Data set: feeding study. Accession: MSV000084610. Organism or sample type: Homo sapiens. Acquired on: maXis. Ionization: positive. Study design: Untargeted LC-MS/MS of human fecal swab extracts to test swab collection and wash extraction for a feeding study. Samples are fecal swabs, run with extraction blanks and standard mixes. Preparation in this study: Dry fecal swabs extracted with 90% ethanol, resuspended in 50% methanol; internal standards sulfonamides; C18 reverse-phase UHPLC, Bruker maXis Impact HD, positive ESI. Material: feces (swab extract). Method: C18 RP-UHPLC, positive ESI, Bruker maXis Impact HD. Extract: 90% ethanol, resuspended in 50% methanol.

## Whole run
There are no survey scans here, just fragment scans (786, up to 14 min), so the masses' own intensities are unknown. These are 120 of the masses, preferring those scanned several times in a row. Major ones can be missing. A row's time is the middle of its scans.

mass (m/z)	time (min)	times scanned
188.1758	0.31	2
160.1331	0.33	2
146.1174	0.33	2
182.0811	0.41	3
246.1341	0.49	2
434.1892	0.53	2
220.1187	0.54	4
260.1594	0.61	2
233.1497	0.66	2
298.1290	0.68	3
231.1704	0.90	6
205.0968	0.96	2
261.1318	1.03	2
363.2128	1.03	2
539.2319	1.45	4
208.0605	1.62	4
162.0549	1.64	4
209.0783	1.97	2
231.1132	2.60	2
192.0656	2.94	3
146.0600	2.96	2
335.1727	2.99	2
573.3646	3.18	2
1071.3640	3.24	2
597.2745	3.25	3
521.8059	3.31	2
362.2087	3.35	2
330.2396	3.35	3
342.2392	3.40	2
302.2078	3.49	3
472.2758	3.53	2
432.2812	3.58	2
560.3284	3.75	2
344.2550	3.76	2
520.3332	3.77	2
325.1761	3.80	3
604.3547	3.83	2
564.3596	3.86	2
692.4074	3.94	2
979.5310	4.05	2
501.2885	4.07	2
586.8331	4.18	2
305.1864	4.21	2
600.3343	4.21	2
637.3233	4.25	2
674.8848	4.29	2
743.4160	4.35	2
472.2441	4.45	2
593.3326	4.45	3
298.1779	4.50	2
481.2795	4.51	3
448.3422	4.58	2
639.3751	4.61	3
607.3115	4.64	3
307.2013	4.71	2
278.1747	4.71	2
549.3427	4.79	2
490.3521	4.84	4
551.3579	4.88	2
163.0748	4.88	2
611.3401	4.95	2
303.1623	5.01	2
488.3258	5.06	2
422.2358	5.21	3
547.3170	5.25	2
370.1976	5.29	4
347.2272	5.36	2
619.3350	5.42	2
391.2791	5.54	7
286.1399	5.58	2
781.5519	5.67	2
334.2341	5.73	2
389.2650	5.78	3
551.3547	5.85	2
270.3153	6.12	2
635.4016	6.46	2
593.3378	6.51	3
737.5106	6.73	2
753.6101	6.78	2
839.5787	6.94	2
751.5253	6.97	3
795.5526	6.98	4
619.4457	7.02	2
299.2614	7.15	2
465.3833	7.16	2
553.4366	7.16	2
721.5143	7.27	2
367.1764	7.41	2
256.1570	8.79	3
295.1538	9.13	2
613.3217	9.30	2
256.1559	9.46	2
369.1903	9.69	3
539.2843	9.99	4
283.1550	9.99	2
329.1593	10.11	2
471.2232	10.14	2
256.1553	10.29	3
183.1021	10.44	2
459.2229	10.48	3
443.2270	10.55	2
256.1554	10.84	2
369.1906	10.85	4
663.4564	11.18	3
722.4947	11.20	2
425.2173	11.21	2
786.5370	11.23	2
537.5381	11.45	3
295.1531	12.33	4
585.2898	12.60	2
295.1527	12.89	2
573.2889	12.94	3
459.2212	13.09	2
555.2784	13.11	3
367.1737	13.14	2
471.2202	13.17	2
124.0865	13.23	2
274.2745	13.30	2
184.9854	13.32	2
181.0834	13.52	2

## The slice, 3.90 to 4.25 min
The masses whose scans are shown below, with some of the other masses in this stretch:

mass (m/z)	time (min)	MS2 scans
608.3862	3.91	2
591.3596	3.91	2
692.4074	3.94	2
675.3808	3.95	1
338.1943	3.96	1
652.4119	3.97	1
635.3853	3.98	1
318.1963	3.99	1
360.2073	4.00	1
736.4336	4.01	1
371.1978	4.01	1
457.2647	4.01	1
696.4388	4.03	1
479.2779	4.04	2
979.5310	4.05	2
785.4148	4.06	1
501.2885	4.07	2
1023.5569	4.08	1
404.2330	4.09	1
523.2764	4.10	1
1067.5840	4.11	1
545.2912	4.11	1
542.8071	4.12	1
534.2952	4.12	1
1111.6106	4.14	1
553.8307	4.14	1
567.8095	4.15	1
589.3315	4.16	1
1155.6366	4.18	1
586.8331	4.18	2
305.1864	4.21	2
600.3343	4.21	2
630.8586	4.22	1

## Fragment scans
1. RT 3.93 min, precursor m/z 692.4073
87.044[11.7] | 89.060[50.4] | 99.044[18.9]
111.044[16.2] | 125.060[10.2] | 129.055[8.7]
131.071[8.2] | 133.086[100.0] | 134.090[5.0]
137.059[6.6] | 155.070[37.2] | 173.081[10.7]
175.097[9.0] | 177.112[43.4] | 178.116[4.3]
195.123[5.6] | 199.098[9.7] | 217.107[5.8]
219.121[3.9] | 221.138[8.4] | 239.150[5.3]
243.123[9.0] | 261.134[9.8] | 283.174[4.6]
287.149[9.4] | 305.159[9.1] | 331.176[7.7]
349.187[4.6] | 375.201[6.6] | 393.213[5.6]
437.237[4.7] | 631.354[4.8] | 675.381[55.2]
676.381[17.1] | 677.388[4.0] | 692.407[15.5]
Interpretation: Ion C30H62NO16+, likely [M+NH4]+ of C30H58O16; structure open. Estimated probability 0.92.
Possible structures for C30H58O16 [M+NH4]+ (probability):
8% OCCOCCOCCOCCOCCOCCOC1COC2C(OCCOCCOCCOCCOCCOCCO)COC12 (in silico)
4% O=C(O)CCCCC(=O)OCCOCCOCCOCCOCCOCCOCCOCCOCCOCCOCCOCCO
3% O=C(CCCCC(=O)OCCOCCOCCOCCOCCOCCO)OCCOCCOCCOCCOCCOCCO (in silico)
85% not listed
Annotated peaks:
m/z 87.044 C4H7O2+
m/z 89.060 C4H9O2+
m/z 99.044 C5H7O2+
m/z 111.044 C6H7O2+
m/z 125.060 C7H9O2+
m/z 129.055 C6H9O3+
m/z 131.071 C6H11O3+
m/z 133.086 C6H13O3+
m/z 155.070 C8H11O3+
m/z 173.081 C8H13O4+
m/z 175.097 C8H15O4+
m/z 177.112 C8H17O4+
m/z 195.123 C8H19O5+
m/z 199.098 C10H15O4+
m/z 217.107 C10H17O5+
m/z 221.138 C10H21O5+
m/z 239.150 C10H23O6+
m/z 243.123 C12H19O5+
m/z 261.134 C12H21O6+
m/z 283.174 C12H27O7+
m/z 287.149 C14H23O6+
m/z 305.159 C14H25O7+
m/z 331.176 C16H27O7+
m/z 349.187 C16H29O8+
m/z 375.201 C18H31O8+
m/z 631.354 C28H55O15+ (loss of C2H7NO)
m/z 675.381 C30H59O16+ (loss of NH3)
m/z 692.407 C30H62NO16+ precursor

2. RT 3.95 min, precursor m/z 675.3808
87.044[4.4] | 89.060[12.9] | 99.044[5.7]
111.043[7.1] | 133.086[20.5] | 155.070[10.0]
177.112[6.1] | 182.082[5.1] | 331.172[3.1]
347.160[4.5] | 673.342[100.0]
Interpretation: Elutes with scan 1, and the two masses fit one molecule, C30H58O16, as [M+NH4]+ there and [M+H]+ here. That would make the ion C30H59O16+.

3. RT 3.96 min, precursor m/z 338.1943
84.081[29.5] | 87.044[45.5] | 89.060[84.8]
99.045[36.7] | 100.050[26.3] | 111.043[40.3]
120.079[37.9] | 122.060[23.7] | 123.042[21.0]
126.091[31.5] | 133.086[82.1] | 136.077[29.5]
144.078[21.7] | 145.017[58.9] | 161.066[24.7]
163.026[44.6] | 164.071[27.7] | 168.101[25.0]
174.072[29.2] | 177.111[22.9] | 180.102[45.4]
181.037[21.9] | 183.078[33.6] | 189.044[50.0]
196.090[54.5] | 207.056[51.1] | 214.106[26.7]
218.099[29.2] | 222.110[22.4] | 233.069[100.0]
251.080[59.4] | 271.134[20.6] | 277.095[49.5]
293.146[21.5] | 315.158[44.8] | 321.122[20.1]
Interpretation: Low-mass fragments fit 99.045 C5H7O2+, 89.060 C4H9O2+, 87.044 C4H7O2+, 84.081 C5H10N+. Formula candidates: C18H28NO5+ 0.19. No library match.

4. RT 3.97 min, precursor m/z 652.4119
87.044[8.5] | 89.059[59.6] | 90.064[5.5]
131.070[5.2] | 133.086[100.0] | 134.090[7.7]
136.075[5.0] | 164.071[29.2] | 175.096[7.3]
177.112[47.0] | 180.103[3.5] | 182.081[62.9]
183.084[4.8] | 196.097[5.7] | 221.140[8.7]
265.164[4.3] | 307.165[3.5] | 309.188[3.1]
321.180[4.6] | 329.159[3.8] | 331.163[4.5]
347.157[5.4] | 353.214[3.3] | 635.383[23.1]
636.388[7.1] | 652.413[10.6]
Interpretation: Composition C28H62NO15+; not identified further. Estimated probability 1.00. Likely class: Organooxygen compounds.
Annotated peaks:
m/z 87.044 C4H7O2+
m/z 89.059 C4H9O2+
m/z 131.070 C6H11O3+
m/z 133.086 C6H13O3+
m/z 164.071 C9H10NO2+
m/z 175.096 C8H15O4+
m/z 177.112 C8H17O4+
m/z 182.081 C9H12NO3+
m/z 196.097 C10H14NO3+
m/z 221.140 C10H21O5+
m/z 265.164 C12H25O6+
m/z 635.383 C28H59O15+ (loss of NH3)
m/z 652.413 C28H62NO15+ precursor

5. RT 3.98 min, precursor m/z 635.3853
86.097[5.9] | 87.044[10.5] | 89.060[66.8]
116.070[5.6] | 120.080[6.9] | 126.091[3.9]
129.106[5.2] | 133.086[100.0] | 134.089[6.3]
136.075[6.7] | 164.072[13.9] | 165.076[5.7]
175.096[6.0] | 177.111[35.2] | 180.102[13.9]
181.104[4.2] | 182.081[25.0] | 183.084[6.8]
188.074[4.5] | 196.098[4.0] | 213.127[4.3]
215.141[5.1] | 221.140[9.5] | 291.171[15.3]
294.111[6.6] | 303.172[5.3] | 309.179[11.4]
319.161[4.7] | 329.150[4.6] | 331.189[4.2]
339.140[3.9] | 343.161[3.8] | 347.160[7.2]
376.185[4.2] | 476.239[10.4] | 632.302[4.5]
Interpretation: Likely HO-PEG14-OH, OCCOCCOCCOCCOCCOCCOCCOCCOCCOCCOCCOCCOCCOCCO (C28H58O15, [M+H]+). A better scan would help confirm this. Estimated probability 0.79.
Possible structures for C28H58O15 [M+H]+ (probability):
79% HO-PEG14-OH, OCCOCCOCCOCCOCCOCCOCCOCCOCCOCCOCCOCCOCCOCCO
3% COC(COCCO)COCC(COCC(COCC(COCC(COCC(COCCO)OC)OC)OC)OC)OC
18% not listed
Annotated peaks:
m/z 87.044 C4H7O2+
m/z 89.060 C4H9O2+ (piece *CCOCCO)
m/z 133.086 C6H13O3+ (piece *CCOCCOCCO)
m/z 175.096 C8H15O4+
m/z 177.111 C8H17O4+ (piece *CCOCCOCCOCCO)
m/z 213.127 C15H17O+
m/z 221.140 C10H21O5+ (piece *CCOCCOCCOCCOCCO)
m/z 303.172 C22H23O+
m/z 331.189 C20H27O4+

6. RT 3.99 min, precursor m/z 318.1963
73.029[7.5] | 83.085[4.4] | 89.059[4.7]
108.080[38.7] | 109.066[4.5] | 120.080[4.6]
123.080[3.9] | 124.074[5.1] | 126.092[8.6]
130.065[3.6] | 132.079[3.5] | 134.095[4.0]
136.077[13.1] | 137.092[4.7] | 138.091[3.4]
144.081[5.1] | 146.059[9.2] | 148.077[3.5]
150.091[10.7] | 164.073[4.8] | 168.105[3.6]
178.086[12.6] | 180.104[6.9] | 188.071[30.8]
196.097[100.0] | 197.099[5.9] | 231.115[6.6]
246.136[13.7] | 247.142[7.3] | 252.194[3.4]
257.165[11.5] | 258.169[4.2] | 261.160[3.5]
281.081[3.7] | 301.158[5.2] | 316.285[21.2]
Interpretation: Low-mass fragments fit 144.081 C10H10N+, 126.092 C7H12NO+, 73.029 C3H5O2+. Formula: undetermined. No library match.

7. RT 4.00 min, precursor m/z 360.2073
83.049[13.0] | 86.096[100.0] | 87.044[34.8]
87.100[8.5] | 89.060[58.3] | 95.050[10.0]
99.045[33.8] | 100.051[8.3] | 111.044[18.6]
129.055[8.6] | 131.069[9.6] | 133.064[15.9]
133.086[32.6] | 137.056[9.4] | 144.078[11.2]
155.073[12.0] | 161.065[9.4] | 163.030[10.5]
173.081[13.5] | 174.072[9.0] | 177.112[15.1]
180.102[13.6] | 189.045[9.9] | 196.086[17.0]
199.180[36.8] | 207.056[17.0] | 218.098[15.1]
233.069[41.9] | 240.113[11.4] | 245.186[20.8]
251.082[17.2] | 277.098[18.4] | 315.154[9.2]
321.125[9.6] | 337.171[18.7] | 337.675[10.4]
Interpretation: Low-mass fragments fit 89.060 C4H9O2+, 87.044 C4H7O2+, 86.096 C5H12N+. Formula: undetermined. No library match.

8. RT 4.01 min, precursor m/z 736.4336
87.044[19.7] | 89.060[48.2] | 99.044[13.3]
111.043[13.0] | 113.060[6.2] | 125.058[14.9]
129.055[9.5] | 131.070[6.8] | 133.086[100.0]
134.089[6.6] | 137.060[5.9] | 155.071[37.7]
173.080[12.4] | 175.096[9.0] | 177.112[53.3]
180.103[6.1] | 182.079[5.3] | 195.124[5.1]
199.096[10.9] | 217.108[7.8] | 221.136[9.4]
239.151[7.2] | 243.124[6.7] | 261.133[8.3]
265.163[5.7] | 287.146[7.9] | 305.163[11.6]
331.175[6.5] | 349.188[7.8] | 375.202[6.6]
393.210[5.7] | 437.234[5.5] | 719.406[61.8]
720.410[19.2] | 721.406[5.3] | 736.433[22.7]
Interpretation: Best ion formula, uncertain: C32H66NO17+. Estimated probability 0.56.
Annotated peaks:
m/z 87.044 C4H7O2+
m/z 89.060 C4H9O2+
m/z 99.044 C5H7O2+
m/z 111.043 C6H7O2+
m/z 113.060 C6H9O2+
m/z 125.058 C7H9O2+
m/z 129.055 C6H9O3+
m/z 131.070 C6H11O3+
m/z 133.086 C6H13O3+
m/z 155.071 C8H11O3+
m/z 173.080 C8H13O4+
m/z 175.096 C8H15O4+
m/z 177.112 C8H17O4+
m/z 180.103 C10H14NO2+
m/z 195.124 C8H19O5+
m/z 199.096 C10H15O4+
m/z 217.108 C10H17O5+
m/z 239.151 C10H23O6+
m/z 243.124 C12H19O5+
m/z 261.133 C12H21O6+
m/z 265.163 C12H25O6+
m/z 287.146 C14H23O6+
m/z 331.175 C16H27O7+
m/z 375.202 C18H31O8+
m/z 393.210 C18H33O9+
m/z 719.406 C32H63O17+ (loss of NH3)
m/z 736.433 C32H66NO17+ precursor

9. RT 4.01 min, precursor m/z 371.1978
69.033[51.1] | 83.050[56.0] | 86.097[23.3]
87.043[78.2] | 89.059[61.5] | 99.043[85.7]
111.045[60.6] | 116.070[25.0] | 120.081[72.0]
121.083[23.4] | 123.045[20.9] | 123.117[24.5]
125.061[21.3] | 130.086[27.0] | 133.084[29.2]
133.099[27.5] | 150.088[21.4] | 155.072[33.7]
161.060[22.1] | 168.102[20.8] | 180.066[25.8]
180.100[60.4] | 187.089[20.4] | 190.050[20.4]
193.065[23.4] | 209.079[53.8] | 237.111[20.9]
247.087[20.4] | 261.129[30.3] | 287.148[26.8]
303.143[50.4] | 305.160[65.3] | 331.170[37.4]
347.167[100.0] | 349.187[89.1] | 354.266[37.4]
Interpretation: Low-mass fragments fit 123.117 C9H15+, 120.081 C8H10N+, 116.070 C5H10NO2+, 111.045 C6H7O2+, 89.059 C4H9O2+, 87.043 C4H7O2+, 86.097 C5H12N+. Formula: undetermined. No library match.

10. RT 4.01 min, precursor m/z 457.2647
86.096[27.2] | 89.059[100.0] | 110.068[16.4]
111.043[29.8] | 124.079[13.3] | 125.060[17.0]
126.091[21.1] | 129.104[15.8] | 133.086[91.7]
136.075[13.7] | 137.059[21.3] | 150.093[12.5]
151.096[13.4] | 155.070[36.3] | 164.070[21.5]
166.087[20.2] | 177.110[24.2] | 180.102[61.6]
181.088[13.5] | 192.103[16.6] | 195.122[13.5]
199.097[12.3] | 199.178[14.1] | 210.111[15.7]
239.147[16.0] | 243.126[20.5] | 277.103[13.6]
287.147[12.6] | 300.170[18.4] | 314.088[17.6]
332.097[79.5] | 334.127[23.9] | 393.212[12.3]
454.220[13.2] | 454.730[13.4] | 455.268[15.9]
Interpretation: Low-mass fragments fit 89.059 C4H9O2+, 86.096 C5H12N+. Formula: undetermined. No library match.

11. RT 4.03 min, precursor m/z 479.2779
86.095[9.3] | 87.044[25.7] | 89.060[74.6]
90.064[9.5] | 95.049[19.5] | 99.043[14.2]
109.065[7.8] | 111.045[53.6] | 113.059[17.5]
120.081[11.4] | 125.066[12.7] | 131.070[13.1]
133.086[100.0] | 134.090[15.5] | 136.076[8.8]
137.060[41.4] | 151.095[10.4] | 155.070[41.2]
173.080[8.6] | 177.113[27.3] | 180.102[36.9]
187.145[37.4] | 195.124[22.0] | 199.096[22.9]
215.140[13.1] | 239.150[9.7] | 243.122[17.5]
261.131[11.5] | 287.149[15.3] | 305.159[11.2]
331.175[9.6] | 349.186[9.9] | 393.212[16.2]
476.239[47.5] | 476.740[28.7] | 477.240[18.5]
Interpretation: Low-mass fragments fit 120.081 C8H10N+, 89.060 C4H9O2+, 87.044 C4H7O2+, 86.095 C5H12N+. Formula: undetermined. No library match.

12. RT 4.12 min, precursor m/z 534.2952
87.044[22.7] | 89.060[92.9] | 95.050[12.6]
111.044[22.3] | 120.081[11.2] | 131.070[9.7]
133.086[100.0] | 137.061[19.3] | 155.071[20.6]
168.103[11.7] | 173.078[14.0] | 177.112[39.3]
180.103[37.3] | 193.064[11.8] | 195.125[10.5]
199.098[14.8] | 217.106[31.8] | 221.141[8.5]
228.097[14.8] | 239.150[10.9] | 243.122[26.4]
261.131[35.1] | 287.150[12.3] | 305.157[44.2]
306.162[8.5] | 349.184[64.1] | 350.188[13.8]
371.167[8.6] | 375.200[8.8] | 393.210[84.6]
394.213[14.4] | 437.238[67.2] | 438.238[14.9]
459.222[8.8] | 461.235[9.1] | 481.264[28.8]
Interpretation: Low-mass fragments fit 120.081 C8H10N+, 95.050 C6H7O+, 89.060 C4H9O2+, 87.044 C4H7O2+. Formula: undetermined. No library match.

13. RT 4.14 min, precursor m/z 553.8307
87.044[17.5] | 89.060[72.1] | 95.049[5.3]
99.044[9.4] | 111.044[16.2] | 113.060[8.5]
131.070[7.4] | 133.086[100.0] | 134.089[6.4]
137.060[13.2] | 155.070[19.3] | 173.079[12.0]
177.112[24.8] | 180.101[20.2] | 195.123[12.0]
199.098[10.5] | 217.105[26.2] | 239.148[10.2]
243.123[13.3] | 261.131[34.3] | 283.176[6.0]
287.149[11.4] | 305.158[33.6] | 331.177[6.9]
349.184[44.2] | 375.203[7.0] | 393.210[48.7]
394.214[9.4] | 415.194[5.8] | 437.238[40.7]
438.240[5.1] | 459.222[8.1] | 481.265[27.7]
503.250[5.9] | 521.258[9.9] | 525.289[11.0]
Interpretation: Low-mass fragments fit 89.060 C4H9O2+, 87.044 C4H7O2+. Formula: undetermined. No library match.

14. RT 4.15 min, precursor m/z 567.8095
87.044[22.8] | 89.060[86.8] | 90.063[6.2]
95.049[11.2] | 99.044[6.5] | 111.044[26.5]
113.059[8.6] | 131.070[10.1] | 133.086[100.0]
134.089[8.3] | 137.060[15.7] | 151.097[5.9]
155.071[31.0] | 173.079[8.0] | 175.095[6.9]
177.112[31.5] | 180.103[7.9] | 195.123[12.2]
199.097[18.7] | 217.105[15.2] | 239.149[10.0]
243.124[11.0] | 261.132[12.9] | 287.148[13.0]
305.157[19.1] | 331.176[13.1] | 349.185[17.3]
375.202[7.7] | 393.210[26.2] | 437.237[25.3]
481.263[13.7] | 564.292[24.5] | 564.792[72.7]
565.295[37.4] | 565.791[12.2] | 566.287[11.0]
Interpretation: Low-mass fragments fit 89.060 C4H9O2+, 87.044 C4H7O2+. Formula: undetermined. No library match.

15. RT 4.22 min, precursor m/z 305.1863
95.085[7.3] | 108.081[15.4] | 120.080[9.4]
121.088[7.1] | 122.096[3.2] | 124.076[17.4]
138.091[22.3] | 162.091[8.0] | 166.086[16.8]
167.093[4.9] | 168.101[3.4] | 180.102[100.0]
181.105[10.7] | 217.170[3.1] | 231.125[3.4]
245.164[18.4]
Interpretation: Composition C17H25N2O3+; not identified further. Estimated probability 0.98.
Annotated peaks:
m/z 95.085 C7H11+
m/z 108.081 C7H10N+
m/z 120.080 C8H10N+
m/z 124.076 C7H10NO+
m/z 138.091 C8H12NO+
m/z 162.091 C10H12NO+
m/z 166.086 C9H12NO2+
m/z 180.102 C10H14NO2+
m/z 245.164 C15H21N2O+ (loss of C2H4O2)

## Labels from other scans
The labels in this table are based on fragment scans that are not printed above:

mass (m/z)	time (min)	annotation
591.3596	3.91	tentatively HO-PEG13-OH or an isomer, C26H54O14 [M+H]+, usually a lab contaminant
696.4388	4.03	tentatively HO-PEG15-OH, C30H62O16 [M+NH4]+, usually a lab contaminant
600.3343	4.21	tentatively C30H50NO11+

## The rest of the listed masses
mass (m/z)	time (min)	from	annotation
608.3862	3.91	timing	probably [M+NH4]+ of the molecule that gives 591.3596 (tentatively HO-PEG13-OH or an isomer), usually a lab contaminant
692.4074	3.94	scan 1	probably C30H58O16 [M+NH4]+, in a PEG-type series, so probably a contaminant
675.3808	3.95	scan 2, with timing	probably [M+H]+ of the molecule that gives 692.4074 (C30H58O16), in a PEG-type series, so probably a contaminant
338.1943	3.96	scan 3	unassigned
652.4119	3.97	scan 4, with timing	probably [M+NH4]+ of the molecule that gives 635.3853 (likely HO-PEG14-OH), usually a lab contaminant
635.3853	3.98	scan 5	likely HO-PEG14-OH, C28H58O15 [M+H]+, usually a lab contaminant
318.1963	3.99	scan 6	unassigned
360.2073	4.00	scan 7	unassigned
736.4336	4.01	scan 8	tentatively C32H66NO17+, in a PEG-type series, so probably a contaminant
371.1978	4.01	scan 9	unassigned
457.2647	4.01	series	likely a PEG-type polymer or detergent, in a series with steps of C2H4O
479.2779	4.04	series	likely a PEG-type polymer or detergent, in a series with steps of C2H4O
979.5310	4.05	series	likely a PEG-type polymer or detergent, in a series with steps of C2H4O
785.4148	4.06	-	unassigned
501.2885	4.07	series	likely a PEG-type polymer or detergent, in a series with steps of C2H4O
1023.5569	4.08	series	likely a PEG-type polymer or detergent, in a series with steps of C2H4O
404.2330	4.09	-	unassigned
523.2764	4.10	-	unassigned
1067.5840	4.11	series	likely a PEG-type polymer or detergent, in a series with steps of C2H4O
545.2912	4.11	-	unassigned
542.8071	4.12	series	likely a PEG-type polymer or detergent, in a series with steps of C2H4O
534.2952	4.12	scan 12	unassigned
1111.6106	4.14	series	likely a PEG-type polymer or detergent, in a series with steps of C2H4O
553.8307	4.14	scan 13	unassigned
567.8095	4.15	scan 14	unassigned
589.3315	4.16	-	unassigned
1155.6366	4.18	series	likely a PEG-type polymer or detergent, in a series with steps of C2H4O
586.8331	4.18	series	likely a PEG-type polymer or detergent, in a series with steps of C2H4O
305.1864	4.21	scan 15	C17H25N2O3+
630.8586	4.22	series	likely a PEG-type polymer or detergent, in a series with steps of C2H4O

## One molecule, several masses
- At 3.91 min, 2 masses probably come from one molecule, tentatively HO-PEG13-OH or an isomer (C26H54O14), usually a lab contaminant: 591.3596 [M+H]+ and 608.3862 [M+NH4]+.
- At 3.94 min, 2 masses probably come from one molecule, C30H58O16, in a PEG-type series, so probably a contaminant: 692.4074 [M+NH4]+ and 675.3808 [M+H]+.
- At 3.98 min, 2 masses probably come from one molecule, likely HO-PEG14-OH (C28H58O15), usually a lab contaminant: 635.3853 [M+H]+ and 652.4119 [M+NH4]+.